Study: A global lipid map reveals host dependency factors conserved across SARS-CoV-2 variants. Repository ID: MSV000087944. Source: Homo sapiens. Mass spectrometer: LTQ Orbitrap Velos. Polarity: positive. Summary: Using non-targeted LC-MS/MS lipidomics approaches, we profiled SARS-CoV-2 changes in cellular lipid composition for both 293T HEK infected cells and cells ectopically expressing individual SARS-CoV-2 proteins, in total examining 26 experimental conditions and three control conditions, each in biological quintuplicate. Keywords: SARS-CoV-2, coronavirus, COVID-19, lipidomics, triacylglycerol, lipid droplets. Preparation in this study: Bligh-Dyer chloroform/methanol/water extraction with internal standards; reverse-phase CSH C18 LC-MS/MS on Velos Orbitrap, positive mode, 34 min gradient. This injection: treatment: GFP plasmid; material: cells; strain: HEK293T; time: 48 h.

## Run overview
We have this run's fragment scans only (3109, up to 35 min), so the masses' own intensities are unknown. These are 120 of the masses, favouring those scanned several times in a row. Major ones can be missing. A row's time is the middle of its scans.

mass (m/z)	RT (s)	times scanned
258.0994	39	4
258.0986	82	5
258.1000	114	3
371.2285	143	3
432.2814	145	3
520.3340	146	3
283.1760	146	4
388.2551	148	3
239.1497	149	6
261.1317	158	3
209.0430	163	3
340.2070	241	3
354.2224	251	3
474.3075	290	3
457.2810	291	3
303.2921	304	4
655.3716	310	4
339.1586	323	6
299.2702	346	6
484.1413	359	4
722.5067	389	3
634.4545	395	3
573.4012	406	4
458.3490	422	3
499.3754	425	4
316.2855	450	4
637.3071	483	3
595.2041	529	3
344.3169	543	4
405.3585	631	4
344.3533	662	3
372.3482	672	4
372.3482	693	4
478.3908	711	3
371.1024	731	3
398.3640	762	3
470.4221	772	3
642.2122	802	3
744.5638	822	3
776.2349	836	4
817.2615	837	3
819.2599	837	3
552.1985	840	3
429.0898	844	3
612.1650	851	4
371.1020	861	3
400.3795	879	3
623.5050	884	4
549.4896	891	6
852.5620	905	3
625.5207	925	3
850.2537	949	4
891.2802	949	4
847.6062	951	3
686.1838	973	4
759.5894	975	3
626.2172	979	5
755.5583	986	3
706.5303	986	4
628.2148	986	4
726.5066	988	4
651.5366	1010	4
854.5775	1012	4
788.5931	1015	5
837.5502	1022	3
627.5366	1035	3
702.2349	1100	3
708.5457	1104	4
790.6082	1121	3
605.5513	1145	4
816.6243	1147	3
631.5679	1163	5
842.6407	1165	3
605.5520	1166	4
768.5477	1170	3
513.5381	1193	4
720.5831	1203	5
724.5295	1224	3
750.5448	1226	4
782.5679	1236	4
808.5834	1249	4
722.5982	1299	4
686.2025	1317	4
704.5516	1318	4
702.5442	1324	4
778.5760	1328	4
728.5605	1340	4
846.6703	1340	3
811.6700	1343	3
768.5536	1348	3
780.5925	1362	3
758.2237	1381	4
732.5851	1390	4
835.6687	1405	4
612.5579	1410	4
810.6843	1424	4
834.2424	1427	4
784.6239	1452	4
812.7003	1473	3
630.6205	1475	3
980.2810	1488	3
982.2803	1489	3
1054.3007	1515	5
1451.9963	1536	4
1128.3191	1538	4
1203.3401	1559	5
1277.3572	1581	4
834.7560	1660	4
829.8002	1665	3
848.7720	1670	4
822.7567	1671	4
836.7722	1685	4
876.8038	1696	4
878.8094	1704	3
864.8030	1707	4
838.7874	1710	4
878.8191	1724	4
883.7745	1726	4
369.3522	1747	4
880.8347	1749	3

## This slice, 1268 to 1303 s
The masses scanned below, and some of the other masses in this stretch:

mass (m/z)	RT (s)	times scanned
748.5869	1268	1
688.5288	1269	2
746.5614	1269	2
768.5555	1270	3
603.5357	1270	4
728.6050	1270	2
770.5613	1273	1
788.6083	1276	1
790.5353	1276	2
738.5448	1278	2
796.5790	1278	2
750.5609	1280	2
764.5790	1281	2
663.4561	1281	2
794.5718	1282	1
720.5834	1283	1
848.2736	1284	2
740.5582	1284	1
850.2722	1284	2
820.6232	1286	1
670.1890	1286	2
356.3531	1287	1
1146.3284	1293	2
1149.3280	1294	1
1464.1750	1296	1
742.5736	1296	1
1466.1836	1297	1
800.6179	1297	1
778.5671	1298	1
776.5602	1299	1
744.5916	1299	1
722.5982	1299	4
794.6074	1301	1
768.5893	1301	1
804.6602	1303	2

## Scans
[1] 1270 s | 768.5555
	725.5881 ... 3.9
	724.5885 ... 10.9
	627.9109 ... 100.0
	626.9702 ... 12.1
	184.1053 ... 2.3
Tentative composition C43H79NO8P+. Some main peaks are unassigned, so the spectrum may be mixed.

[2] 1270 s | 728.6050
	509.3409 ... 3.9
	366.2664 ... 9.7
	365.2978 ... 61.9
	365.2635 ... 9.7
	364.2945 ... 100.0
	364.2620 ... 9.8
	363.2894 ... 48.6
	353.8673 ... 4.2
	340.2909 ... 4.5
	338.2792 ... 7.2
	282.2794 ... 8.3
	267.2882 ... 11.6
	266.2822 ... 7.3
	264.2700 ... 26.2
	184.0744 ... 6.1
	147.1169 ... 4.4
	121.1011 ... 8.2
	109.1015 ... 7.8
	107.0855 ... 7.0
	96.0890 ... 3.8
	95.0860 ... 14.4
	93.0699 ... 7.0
Tentative composition C42H82NO8+.

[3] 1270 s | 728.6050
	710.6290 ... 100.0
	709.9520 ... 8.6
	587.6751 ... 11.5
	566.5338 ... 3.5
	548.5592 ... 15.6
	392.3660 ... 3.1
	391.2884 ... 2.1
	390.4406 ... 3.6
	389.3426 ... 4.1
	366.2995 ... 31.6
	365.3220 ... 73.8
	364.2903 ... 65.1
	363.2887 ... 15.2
Tentative composition C42H82NO8+. This scan alone may not settle the call. Some main peaks are unassigned, so the spectrum may be mixed.

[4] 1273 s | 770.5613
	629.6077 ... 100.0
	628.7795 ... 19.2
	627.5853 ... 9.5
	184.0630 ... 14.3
Tentative composition C43H79NO8P+. What was isolated is the M+2 isotope of that ion.

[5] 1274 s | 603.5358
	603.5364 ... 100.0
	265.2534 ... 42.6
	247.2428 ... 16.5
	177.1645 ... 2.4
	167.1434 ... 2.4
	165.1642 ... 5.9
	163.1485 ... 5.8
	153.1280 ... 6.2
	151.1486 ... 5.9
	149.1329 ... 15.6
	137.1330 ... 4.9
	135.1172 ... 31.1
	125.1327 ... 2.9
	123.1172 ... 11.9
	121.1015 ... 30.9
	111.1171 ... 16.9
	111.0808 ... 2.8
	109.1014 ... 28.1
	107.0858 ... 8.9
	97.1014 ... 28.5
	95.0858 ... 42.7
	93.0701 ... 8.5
Composition C39H71O4+; not identified further.
Peaks: 93.0701 = C7H9+ | 95.0858 = C7H11+ | 97.1014 = C7H13+ | 107.0858 = C8H11+ | 109.1014 = C8H13+ | 111.0808 = C7H11O+ | 111.1171 = C8H15+ | 121.1015 = C9H13+ | 123.1172 = C9H15+ | 125.1327 = C9H17+ | 135.1172 = C10H15+ | 137.1330 = C10H17+ | 149.1329 = C11H17+ | 151.1486 = C11H19+ | 153.1280 = C10H17O+ | 163.1485 = C12H19+ | 165.1642 = C12H21+ | 167.1434 = C11H19O+ | 177.1645 = C13H21+ | 247.2428 = C18H31+ | 265.2534 = C18H33O+ | 603.5364 = precursor

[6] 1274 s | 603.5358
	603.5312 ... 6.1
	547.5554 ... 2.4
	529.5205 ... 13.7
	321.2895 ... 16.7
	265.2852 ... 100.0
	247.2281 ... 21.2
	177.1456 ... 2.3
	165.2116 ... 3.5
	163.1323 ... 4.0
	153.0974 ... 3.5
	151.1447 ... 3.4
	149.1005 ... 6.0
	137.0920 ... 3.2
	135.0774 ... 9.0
Tentative composition C39H71O4+. Some main peaks are unassigned, so the spectrum may be mixed.

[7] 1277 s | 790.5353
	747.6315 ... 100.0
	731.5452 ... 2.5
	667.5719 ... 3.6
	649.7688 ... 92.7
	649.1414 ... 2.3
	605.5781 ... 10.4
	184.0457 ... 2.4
Tentative composition C43H78NNaO8P+. This scan alone may not settle the call. Some main peaks are unassigned, so the spectrum may be mixed.

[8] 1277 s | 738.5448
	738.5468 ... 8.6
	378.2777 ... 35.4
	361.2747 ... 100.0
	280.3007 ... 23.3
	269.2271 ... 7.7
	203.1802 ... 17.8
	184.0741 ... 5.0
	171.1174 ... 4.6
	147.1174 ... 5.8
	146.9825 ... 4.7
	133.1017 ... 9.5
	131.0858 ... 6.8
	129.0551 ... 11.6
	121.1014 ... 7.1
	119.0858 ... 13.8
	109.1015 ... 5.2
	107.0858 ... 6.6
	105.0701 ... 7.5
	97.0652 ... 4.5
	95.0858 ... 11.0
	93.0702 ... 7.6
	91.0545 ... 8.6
Composition C42H77NO7P+; not identified further.
Peaks: 91.0545 = C7H7+ | 93.0702 = C7H9+ | 95.0858 = C7H11+ | 97.0652 = C6H9O+ | 105.0701 = C8H9+ | 107.0858 = C8H11+ | 109.1015 = C8H13+ | 119.0858 = C9H11+ | 121.1014 = C9H13+ | 129.0551 = C6H9O3+ | 131.0858 = C10H11+ | 133.1017 = C10H13+ | 147.1174 = C11H15+ | 171.1174 = C13H15+ | 184.0741 = C5H15NO4P+ | 203.1802 = C15H23+ | 269.2271 = C20H29+ | 280.3007 = C19H38N+ | 361.2747 = C23H37O3+ | 378.2777 = C19H41NO4P+ | 738.5468 = precursor

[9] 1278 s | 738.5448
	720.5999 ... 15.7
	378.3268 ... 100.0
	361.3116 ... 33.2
Ion C42H77NO7P+, likely [M+H-H2O]+ of C42H78NO8P; structure open.
Peaks: 361.3116 = C24H41O2+

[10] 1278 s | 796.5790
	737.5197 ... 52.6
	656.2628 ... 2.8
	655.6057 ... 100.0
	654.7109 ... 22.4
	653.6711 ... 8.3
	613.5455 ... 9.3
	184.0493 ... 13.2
Tentative composition C45H81NO8P+. What was isolated is the M+2 isotope of that ion.

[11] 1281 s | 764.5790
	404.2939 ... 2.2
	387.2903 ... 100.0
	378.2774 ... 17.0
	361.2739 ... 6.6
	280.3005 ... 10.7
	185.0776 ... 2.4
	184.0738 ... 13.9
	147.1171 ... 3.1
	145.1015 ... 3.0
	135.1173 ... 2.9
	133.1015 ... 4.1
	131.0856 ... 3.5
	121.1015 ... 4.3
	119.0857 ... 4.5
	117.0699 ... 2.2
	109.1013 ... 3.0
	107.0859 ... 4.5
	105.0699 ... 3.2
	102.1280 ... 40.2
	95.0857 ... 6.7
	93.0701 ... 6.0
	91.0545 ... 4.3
By mass alone: 102.1280 C6H16N+, 95.0857 C7H11+, 93.0701 C7H9+. Formula: undetermined. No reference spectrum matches.

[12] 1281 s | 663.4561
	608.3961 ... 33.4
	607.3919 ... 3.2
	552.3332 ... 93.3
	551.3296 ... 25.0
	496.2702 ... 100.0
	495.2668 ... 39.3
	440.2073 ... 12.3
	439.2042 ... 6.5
[M+H]+ of C42H63O4P, probably Tris(2,4-di-tert-butylphenyl)phosphate, CC(C)(C)c1ccc(OP(=O)(Oc2ccc(C(C)(C)C)cc2C(C)(C)C)Oc2ccc(C(C)(C)C)cc2C(C)(C)C)c(C(C)(C)C)c1.

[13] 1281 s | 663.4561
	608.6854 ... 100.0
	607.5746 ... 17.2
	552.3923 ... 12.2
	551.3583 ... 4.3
Composition C42H64O4P+; not identified further. This scan alone may not settle the call. Some main peaks are unassigned, so the spectrum may be mixed.

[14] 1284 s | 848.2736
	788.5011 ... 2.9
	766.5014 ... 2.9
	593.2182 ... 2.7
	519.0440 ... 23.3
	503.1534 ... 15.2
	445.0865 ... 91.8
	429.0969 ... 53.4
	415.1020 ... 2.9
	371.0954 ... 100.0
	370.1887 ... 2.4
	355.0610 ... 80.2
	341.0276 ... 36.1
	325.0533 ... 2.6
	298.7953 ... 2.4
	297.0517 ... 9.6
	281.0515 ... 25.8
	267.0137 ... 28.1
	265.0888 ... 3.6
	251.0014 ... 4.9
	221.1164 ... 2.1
Likely siloxane background ion. This scan alone may not settle the call.

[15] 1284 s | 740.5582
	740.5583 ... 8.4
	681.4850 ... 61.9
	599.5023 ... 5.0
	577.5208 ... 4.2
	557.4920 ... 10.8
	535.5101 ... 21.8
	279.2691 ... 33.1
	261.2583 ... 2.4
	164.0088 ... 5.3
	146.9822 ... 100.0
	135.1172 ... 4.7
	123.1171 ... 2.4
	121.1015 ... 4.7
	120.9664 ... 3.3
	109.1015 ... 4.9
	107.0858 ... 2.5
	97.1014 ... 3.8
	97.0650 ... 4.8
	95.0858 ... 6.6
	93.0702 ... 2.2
Ion C40H80NNaO7P+, likely [M+Na]+ of C40H80NO7P; structure open. Class: Glycerophospholipids.
Peaks: 95.0858 = C7H11+ | 97.0650 = C6H9O+ | 109.1015 = C8H13+ | 121.1015 = C9H13+ | 135.1172 = C10H15+ | 146.9822 = C2H5NaO4P+ | 164.0088 = C2H8NNaO4P+ | 279.2691 = C19H35O+ | 535.5101 = C35H67O3+ | 557.4920 = C35H66NaO3+ | 577.5208 = C37H69O4+ | 681.4850 = C37H71NaO7P+ (C3H9N lost) | 740.5583 = precursor

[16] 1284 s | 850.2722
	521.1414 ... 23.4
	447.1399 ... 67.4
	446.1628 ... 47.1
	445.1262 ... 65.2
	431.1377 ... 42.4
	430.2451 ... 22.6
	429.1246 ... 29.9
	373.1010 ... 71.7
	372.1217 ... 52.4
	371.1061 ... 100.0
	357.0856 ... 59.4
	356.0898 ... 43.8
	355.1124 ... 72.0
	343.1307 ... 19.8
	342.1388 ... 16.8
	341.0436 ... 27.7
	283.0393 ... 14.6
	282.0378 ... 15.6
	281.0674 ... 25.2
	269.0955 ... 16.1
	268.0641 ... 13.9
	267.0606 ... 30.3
Likely siloxane background ion. This scan alone may not settle the call.

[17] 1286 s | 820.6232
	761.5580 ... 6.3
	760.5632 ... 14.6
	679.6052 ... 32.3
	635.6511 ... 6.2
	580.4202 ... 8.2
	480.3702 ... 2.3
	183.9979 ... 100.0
Tentative composition C48H87NO7P+. This scan alone may not settle the call. Some main peaks are unassigned, so the spectrum may be mixed.

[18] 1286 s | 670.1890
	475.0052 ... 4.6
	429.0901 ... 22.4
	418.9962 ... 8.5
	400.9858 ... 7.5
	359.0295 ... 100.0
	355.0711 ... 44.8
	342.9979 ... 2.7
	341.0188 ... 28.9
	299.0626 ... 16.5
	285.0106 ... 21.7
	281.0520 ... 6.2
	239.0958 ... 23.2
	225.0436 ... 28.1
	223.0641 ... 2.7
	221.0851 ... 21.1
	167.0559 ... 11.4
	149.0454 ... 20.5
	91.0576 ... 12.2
Likely siloxane background ion.

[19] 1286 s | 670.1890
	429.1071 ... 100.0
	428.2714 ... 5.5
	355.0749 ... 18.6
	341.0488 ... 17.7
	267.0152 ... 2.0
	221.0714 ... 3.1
Likely siloxane background ion. This scan alone may not settle the call.

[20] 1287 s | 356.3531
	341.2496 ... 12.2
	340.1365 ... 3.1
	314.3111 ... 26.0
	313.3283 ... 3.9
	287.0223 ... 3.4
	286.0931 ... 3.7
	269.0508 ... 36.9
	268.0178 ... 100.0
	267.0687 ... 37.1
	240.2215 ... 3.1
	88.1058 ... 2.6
Composition C22H46NO2+; not identified further. Some main peaks are unassigned, so the spectrum may be mixed.

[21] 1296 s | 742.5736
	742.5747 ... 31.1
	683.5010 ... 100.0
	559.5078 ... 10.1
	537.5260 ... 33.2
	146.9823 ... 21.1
Ion C40H82NNaO7P+, likely [M+Na]+ of C40H82NO7P; structure open. Class: Glycerophospholipids.
Peaks: 146.9823 = C2H5NaO4P+ | 537.5260 = C35H69O3+ | 559.5078 = C35H68NaO3+ | 683.5010 = C37H73NaO7P+ (C3H9N lost) | 742.5747 = precursor

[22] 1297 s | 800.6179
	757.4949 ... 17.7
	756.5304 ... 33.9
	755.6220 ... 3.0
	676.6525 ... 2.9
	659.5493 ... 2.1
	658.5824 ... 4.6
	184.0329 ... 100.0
Tentative composition C45H87NO8P+.

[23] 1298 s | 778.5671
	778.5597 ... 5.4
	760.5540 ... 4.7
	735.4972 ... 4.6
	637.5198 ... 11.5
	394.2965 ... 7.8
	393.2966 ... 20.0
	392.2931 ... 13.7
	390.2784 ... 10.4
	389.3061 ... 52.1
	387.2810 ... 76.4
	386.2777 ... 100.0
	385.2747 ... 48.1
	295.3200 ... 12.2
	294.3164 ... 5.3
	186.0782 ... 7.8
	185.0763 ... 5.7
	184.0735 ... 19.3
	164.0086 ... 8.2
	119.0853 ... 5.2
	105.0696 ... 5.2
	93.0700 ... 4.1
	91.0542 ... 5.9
Tentative composition C45H79NO7P+. What was isolated is the M+2 isotope of that ion.

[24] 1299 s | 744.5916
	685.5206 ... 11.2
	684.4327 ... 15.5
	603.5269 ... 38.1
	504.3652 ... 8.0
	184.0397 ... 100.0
Tentative composition C42H83NO7P+. This scan alone may not settle the call.
Peaks: 184.0397 = C11H6NO2+ | 685.5206 = C39H74O7P+ (C3H9N lost)

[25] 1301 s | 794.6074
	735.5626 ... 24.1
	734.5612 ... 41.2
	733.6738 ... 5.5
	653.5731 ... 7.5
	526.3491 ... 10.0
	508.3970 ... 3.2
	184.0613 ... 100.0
A weak lead: PC O-38:5, C46H84NO7P, [M+H]+. This scan alone may not settle the call.
Peaks: 184.0613 = C8H10NO4+ | 734.5612 = C44H79O6P+•

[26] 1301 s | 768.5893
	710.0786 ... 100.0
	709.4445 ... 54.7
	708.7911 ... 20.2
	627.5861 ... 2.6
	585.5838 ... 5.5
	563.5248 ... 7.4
Tentative composition C42H84NNaO7P+. Some main peaks are unassigned, so the spectrum may be mixed.

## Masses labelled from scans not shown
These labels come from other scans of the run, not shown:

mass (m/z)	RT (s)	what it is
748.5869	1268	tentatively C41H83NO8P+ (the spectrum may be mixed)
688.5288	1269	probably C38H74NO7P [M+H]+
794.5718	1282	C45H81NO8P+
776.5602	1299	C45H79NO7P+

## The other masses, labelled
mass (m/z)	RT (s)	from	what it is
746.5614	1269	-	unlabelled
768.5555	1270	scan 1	tentatively C43H79NO8P+ (the spectrum may be mixed)
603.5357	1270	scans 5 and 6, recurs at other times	C39H71O4+ (perhaps background, or a peak's tail)
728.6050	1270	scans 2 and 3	tentatively C42H82NO8+
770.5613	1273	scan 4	perhaps an isotope peak of C43H79NO8P+
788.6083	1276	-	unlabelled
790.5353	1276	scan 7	tentatively C43H78NNaO8P+ (the spectrum may be mixed)
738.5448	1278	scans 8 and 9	probably C42H78NO8P [M+H-H2O]+
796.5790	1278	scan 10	perhaps an isotope peak of C45H81NO8P+
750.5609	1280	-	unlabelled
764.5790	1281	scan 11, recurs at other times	unlabelled (perhaps background, or a peak's tail)
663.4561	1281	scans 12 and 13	likely Tris(2,4-di-tert-butylphenyl)phosphate, C42H63O4P [M+H]+, usually a lab contaminant
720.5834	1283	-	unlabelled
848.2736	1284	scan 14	probably a siloxane background ion
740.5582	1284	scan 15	probably C40H80NO7P [M+Na]+
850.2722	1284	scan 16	probably a siloxane background ion
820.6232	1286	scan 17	tentatively C48H87NO7P+ (the spectrum may be mixed)
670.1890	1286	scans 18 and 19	probably a siloxane background ion
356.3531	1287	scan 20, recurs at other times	probably C22H46NO2+ (the spectrum may be mixed) (perhaps background, or a peak's tail)
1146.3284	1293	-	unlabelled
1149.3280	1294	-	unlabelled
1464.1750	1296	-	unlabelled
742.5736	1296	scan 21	probably C40H82NO7P [M+Na]+
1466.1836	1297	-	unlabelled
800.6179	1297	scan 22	tentatively C45H87NO8P+
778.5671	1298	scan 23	perhaps an isotope peak of C45H79NO7P+
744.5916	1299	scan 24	tentatively C42H83NO7P+
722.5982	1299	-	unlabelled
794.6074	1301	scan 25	tentatively PC O-38:5, C46H84NO7P [M+H]+
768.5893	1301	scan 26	tentatively C42H84NNaO7P+ (the spectrum may be mixed)
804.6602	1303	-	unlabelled